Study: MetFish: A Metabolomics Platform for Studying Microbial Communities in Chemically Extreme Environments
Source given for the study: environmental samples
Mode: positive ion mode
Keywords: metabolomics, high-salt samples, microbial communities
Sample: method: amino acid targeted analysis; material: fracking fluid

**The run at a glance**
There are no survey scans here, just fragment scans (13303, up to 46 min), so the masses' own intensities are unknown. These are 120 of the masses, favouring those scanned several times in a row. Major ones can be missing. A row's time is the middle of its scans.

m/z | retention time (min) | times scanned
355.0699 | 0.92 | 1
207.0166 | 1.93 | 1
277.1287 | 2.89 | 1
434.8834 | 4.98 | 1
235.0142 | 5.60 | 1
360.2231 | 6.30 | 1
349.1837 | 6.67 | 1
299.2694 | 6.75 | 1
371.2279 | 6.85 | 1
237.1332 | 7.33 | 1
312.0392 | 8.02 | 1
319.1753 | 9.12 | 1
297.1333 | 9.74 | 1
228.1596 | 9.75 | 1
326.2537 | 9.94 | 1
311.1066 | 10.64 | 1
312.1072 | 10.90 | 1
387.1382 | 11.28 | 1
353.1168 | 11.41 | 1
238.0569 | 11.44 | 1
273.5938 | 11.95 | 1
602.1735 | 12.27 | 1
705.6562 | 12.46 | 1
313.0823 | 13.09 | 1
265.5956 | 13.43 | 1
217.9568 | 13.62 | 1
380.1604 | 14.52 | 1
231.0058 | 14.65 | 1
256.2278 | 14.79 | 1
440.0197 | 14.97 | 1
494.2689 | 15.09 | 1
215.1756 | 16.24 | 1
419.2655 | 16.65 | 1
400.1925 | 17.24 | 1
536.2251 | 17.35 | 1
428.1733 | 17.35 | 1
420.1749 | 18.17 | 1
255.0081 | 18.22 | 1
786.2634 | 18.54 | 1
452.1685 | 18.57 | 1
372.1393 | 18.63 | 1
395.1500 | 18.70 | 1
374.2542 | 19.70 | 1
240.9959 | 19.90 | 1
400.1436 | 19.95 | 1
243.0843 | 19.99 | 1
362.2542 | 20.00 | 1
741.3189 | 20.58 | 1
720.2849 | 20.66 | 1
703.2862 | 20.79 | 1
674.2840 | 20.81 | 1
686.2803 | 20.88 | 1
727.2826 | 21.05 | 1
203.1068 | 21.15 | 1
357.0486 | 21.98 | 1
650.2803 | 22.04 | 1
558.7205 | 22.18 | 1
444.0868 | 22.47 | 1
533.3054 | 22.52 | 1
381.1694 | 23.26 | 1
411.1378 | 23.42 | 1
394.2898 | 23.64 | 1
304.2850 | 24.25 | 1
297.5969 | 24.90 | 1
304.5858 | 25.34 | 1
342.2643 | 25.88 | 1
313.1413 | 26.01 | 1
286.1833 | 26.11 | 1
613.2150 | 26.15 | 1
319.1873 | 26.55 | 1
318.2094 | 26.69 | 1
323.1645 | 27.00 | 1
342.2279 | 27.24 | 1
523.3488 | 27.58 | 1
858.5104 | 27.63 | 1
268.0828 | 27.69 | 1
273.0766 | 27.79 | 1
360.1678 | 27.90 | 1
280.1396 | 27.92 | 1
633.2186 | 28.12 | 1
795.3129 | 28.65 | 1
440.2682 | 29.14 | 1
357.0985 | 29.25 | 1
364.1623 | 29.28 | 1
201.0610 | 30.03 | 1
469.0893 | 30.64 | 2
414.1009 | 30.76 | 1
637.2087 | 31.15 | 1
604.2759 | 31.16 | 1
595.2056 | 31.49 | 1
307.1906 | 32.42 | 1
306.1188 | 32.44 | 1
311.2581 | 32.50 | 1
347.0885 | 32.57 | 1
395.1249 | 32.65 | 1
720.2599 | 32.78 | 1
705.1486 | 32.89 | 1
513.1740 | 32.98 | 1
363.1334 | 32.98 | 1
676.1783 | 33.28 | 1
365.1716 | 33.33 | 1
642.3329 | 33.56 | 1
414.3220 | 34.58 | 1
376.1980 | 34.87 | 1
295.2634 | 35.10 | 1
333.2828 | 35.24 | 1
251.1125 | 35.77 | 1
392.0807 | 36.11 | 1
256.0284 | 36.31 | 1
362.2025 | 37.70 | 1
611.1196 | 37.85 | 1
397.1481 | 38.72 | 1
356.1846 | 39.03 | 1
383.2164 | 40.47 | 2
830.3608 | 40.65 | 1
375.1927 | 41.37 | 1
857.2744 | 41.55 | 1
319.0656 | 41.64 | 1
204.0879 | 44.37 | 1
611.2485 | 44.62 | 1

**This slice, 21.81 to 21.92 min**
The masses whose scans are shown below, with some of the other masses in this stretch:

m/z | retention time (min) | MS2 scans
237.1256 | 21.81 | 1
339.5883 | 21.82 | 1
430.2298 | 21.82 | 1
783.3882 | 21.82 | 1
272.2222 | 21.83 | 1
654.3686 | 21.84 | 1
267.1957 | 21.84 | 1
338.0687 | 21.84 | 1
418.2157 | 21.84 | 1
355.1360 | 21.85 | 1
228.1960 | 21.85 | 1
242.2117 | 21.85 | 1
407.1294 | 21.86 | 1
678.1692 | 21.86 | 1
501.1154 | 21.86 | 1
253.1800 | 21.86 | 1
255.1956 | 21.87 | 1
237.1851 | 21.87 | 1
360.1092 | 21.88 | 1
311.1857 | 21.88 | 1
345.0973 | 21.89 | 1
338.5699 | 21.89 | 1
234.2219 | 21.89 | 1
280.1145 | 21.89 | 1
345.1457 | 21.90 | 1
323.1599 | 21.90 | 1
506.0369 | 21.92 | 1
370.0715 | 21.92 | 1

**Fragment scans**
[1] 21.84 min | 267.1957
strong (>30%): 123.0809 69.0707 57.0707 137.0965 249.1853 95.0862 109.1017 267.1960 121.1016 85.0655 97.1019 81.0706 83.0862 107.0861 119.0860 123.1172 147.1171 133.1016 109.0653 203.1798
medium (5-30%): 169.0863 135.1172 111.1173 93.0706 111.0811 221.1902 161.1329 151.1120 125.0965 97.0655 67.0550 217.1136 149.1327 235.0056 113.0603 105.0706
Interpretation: The ion is C16H27O3+.
Assigned peaks: 57.0707 = C4H9+ | 67.0550 = C5H7+ | 69.0707 = C5H9+ | 81.0706 = C6H9+ | 83.0862 = C6H11+ | 85.0655 = C5H9O+ | 93.0706 = C7H9+ | 95.0862 = C7H11+ | 97.0655 = C6H9O+ | 97.1019 = C7H13+ | 105.0706 = C8H9+ | 107.0861 = C8H11+ | 109.0653 = C7H9O+ | 109.1017 = C8H13+ | 111.0811 = C7H11O+ | 111.1173 = C8H15+ | 113.0603 = C6H9O2+ | 119.0860 = C9H11+ | 121.1016 = C9H13+ | 123.0809 = C8H11O+ | 123.1172 = C9H15+ | 125.0965 = C8H13O+ | 133.1016 = C10H13+ | 135.1172 = C10H15+ | 137.0965 = C9H13O+ | 147.1171 = C11H15+ | 149.1327 = C11H17+ | 151.1120 = C10H15O+ | 161.1329 = C12H17+ | 169.0863 = C9H13O3+ (C7H14 lost) | 203.1798 = C15H23+ (CH2O2 + H2O lost) | 221.1902 = C15H25O+ (CH2O2 lost) | 249.1853 = C16H25O2+ (H2O lost) | 267.1960 = precursor

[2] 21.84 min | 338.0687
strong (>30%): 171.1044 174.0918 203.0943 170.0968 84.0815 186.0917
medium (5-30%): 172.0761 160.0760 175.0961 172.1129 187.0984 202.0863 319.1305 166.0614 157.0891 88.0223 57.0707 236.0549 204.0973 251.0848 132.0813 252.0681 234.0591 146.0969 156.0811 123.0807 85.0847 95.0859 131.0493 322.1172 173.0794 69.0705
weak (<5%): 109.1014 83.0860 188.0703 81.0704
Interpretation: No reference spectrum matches. No confident formula. Small ions: 172.1129 C12H14N+, 156.0811 C11H10N+, 146.0969 C10H12N+, 132.0813 C9H10N+, 95.0859 C7H11+, 84.0815 C5H10N+, 69.0705 C5H9+, 57.0707 C4H9+. Often a marker: 84.0815 (lysine or pipecolate immonium); isomers are possible.

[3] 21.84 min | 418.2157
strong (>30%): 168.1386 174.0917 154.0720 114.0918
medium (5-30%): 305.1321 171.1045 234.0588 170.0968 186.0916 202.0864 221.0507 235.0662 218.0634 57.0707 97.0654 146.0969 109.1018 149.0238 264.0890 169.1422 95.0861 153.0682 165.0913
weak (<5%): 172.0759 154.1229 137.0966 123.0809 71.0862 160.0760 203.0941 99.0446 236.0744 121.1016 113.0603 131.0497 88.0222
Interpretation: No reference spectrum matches. No confident formula. Small ions: 146.0969 C10H12N+, 114.0918 C6H12NO+, 109.1018 C8H13+, 97.0654 C6H9O+, 95.0861 C7H11+, 57.0707 C4H9+.

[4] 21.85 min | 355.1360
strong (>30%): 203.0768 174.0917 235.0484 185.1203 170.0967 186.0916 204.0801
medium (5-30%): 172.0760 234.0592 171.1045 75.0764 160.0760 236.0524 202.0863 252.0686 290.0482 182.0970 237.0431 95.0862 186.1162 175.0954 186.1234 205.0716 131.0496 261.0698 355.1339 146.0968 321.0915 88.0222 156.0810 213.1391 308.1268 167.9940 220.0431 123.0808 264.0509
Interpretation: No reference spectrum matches. No confident formula. Small ions: 156.0810 C11H10N+, 146.0968 C10H12N+, 123.0808 C8H11O+, 95.0862 C7H11+.

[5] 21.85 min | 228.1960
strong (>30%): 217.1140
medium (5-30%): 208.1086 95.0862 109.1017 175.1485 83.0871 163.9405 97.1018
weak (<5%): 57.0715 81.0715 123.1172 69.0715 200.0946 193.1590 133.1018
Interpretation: The ion is C13H26NO2+. Much of the strong signal is not assigned to this ion.

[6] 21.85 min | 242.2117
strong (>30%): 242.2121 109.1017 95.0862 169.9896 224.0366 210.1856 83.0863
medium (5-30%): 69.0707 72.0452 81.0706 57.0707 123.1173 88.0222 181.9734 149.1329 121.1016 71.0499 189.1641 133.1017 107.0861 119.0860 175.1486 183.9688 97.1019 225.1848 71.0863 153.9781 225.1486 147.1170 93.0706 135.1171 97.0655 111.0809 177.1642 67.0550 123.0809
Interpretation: The ion is C14H28NO2+.
Assigned peaks: 57.0707 = C4H9+ | 67.0550 = C5H7+ | 69.0707 = C5H9+ | 71.0499 = C4H7O+ | 71.0863 = C5H11+ | 81.0706 = C6H9+ | 83.0863 = C6H11+ | 93.0706 = C7H9+ | 95.0862 = C7H11+ | 97.0655 = C6H9O+ | 97.1019 = C7H13+ | 107.0861 = C8H11+ | 109.1017 = C8H13+ | 111.0809 = C7H11O+ | 119.0860 = C9H11+ | 121.1016 = C9H13+ | 123.0809 = C8H11O+ | 123.1173 = C9H15+ | 133.1017 = C10H13+ | 147.1170 = C11H15+ | 149.1329 = C11H17+ | 175.1486 = C13H19+ | 177.1642 = C13H21+ | 189.1641 = C14H21+ (2 H2O + NH3 lost) | 210.1856 = C13H24NO+ (CH4O lost) | 242.2121 = precursor

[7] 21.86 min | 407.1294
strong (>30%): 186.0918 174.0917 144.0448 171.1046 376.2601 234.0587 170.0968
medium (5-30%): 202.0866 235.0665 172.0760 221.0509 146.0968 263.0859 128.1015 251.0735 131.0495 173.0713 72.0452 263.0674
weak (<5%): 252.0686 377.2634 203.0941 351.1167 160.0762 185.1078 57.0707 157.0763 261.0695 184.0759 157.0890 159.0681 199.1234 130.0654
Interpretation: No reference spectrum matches. Tentative formulas, best first: C21H25Cl2N2O2+ 0.28. Small ions: 146.0968 C10H12N+, 72.0452 C3H6NO+.

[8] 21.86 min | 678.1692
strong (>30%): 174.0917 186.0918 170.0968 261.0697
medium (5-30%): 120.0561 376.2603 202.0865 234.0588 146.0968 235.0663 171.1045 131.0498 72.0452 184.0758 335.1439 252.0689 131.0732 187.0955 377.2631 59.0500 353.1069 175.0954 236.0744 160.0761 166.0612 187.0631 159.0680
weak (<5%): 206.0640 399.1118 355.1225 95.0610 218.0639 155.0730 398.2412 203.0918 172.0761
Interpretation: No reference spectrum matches. No confident formula. Small ions: 146.0968 C10H12N+, 120.0561 C6H6N3+, 72.0452 C3H6NO+, 59.0500 C3H7O+.

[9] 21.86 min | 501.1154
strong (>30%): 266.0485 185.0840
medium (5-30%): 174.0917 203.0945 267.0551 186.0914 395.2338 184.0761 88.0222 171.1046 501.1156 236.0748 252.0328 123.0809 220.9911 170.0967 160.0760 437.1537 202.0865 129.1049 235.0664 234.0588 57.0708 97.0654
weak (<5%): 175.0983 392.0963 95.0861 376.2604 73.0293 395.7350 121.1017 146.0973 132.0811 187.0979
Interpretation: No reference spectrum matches. Tentative formulas, best first: C24H25N2O6S2+ 0.09. Small ions: 123.0809 C8H11O+, 97.0654 C6H9O+, 57.0708 C4H9+.

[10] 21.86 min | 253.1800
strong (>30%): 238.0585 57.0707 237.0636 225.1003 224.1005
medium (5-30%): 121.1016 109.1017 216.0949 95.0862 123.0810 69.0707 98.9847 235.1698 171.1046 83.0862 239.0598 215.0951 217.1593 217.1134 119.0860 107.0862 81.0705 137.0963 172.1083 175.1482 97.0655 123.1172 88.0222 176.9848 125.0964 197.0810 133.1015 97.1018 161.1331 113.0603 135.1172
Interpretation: Likely formula C15H24O3 ([M+H]+, ion C15H25O3+).

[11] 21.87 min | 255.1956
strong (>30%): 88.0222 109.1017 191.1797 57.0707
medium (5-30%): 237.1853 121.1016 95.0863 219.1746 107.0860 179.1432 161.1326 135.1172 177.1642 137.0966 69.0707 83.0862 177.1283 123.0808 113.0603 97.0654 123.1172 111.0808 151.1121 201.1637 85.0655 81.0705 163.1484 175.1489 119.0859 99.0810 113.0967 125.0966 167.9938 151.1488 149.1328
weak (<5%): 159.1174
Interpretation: Likely formula C15H26O3 ([M+H]+, ion C15H27O3+).
Assigned peaks: 57.0707 = C4H9+ | 69.0707 = C5H9+ | 81.0705 = C6H9+ | 83.0862 = C6H11+ | 85.0655 = C5H9O+ | 95.0863 = C7H11+ | 97.0654 = C6H9O+ | 99.0810 = C6H11O+ | 107.0860 = C8H11+ | 109.1017 = C8H13+ | 111.0808 = C7H11O+ | 113.0603 = C6H9O2+ | 113.0967 = C7H13O+ | 119.0859 = C9H11+ | 121.1016 = C9H13+ | 123.0808 = C8H11O+ | 123.1172 = C9H15+ | 125.0966 = C8H13O+ | 135.1172 = C10H15+ | 137.0966 = C9H13O+ | 149.1328 = C11H17+ | 151.1121 = C10H15O+ | 151.1488 = C11H19+ | 159.1174 = C12H15+ | 161.1326 = C12H17+ | 163.1484 = C12H19+ (C3H8O3 lost) | 175.1489 = C13H19+ | 177.1283 = C12H17O+ | 177.1642 = C13H21+ (C2H6O3 lost) | 179.1432 = C12H19O+ (C3H8O2 lost) | 191.1797 = C14H23+ (CH2O2 + H2O lost) | 219.1746 = C15H23O+ (2 H2O lost) | 237.1853 = C15H25O2+ (H2O lost)

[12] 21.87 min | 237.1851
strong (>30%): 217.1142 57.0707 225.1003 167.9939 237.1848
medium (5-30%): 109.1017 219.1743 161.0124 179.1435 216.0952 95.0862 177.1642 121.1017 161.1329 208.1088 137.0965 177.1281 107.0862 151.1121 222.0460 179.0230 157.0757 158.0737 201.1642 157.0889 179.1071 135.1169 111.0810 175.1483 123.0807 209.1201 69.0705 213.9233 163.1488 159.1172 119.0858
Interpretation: The ion is C15H25O2+.

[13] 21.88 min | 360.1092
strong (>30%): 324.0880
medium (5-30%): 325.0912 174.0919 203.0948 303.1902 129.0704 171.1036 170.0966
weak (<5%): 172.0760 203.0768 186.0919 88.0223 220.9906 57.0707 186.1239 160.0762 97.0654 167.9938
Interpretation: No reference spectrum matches. No confident formula. Precursor loses 2 H2O to 324.0880. Small ions: 129.0704 C10H9+.

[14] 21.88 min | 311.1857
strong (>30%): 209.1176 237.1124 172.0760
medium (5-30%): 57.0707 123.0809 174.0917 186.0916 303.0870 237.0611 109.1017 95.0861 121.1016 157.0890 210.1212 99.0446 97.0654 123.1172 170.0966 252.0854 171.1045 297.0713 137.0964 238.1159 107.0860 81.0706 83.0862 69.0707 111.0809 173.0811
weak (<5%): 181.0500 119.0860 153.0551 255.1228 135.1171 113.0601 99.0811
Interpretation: Tentative composition C17H27O5+.
Assigned peaks: 57.0707 = C4H9+ | 69.0707 = C5H9+ | 81.0706 = C6H9+ | 83.0862 = C6H11+ | 95.0861 = C7H11+ | 97.0654 = C6H9O+ | 99.0446 = C5H7O2+ | 99.0811 = C6H11O+ | 107.0860 = C8H11+ | 109.1017 = C8H13+ | 111.0809 = C7H11O+ | 113.0601 = C6H9O2+ | 119.0860 = C9H11+ | 121.1016 = C9H13+ | 123.0809 = C8H11O+ | 123.1172 = C9H15+ | 135.1171 = C10H15+ | 137.0964 = C9H13O+ | 153.0551 = C8H9O3+ | 181.0500 = C9H9O4+ | 209.1176 = C12H17O3+ | 237.1124 = C13H17O4+ (C4H10O lost)

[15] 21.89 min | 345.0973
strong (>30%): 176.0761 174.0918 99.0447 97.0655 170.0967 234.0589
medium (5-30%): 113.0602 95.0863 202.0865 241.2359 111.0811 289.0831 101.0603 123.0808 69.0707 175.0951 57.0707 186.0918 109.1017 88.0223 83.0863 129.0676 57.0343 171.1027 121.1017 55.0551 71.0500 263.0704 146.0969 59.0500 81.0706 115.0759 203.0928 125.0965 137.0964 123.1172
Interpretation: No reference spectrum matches. No confident formula. Small ions: 125.0965 C8H13O+, 123.1172 C9H15+, 123.0808 C8H11O+, 121.1017 C9H13+, 115.0759 C6H11O2+, 113.0602 C6H9O2+, 111.0811 C7H11O+, 109.1017 C8H13+, 101.0603 C5H9O2+, 99.0447 C5H7O2+, 97.0655 C6H9O+, 95.0863 C7H11+, 83.0863 C6H11+, 81.0706 C6H9+, 71.0500 C4H7O+, 69.0707 C5H9+, 59.0500 C3H7O+, 57.0707 C4H9+, 57.0343 C3H5O+, 55.0551 C4H7+.

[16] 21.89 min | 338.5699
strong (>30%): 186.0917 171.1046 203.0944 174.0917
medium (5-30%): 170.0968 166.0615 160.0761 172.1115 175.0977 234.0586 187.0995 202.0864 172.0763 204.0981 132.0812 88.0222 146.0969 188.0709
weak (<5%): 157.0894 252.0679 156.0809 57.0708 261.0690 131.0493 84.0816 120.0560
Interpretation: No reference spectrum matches. No confident formula. Small ions: 132.0812 C9H10N+.

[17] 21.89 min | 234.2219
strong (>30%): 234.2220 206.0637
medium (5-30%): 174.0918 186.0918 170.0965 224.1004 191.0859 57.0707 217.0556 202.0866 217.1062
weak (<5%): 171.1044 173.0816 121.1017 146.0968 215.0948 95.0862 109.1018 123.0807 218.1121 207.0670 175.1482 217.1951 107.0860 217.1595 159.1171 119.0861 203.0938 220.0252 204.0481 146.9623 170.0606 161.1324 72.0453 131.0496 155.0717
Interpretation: Tentative composition C16H28N+.

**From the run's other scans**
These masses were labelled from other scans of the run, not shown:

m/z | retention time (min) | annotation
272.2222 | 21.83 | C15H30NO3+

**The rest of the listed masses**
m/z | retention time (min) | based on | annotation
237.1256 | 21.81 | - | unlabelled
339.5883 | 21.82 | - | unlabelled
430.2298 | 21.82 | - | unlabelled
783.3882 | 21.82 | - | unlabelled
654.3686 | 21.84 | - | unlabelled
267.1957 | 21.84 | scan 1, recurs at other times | C16H27O3+ (perhaps background, or a peak's tail)
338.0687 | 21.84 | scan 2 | unlabelled
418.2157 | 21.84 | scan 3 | unlabelled
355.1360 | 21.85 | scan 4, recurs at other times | unlabelled (perhaps background, or a peak's tail)
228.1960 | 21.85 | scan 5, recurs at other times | probably C13H26NO2+ (the spectrum may be mixed) (perhaps background, or a peak's tail)
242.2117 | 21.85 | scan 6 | C14H28NO2+
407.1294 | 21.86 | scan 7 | unlabelled
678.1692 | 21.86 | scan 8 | unlabelled
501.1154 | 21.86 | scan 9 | unlabelled
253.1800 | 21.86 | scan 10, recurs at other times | probably C15H24O3 [M+H]+ (perhaps background, or a peak's tail)
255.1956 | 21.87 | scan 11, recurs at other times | probably C15H26O3 [M+H]+ (perhaps background, or a peak's tail)
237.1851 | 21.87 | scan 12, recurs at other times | probably C15H25O2+ (perhaps background, or a peak's tail)
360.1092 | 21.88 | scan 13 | unlabelled
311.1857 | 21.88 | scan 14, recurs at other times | tentatively C17H27O5+ (perhaps background, or a peak's tail)
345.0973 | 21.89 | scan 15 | unlabelled
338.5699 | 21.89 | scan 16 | unlabelled
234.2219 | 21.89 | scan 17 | tentatively C16H28N+
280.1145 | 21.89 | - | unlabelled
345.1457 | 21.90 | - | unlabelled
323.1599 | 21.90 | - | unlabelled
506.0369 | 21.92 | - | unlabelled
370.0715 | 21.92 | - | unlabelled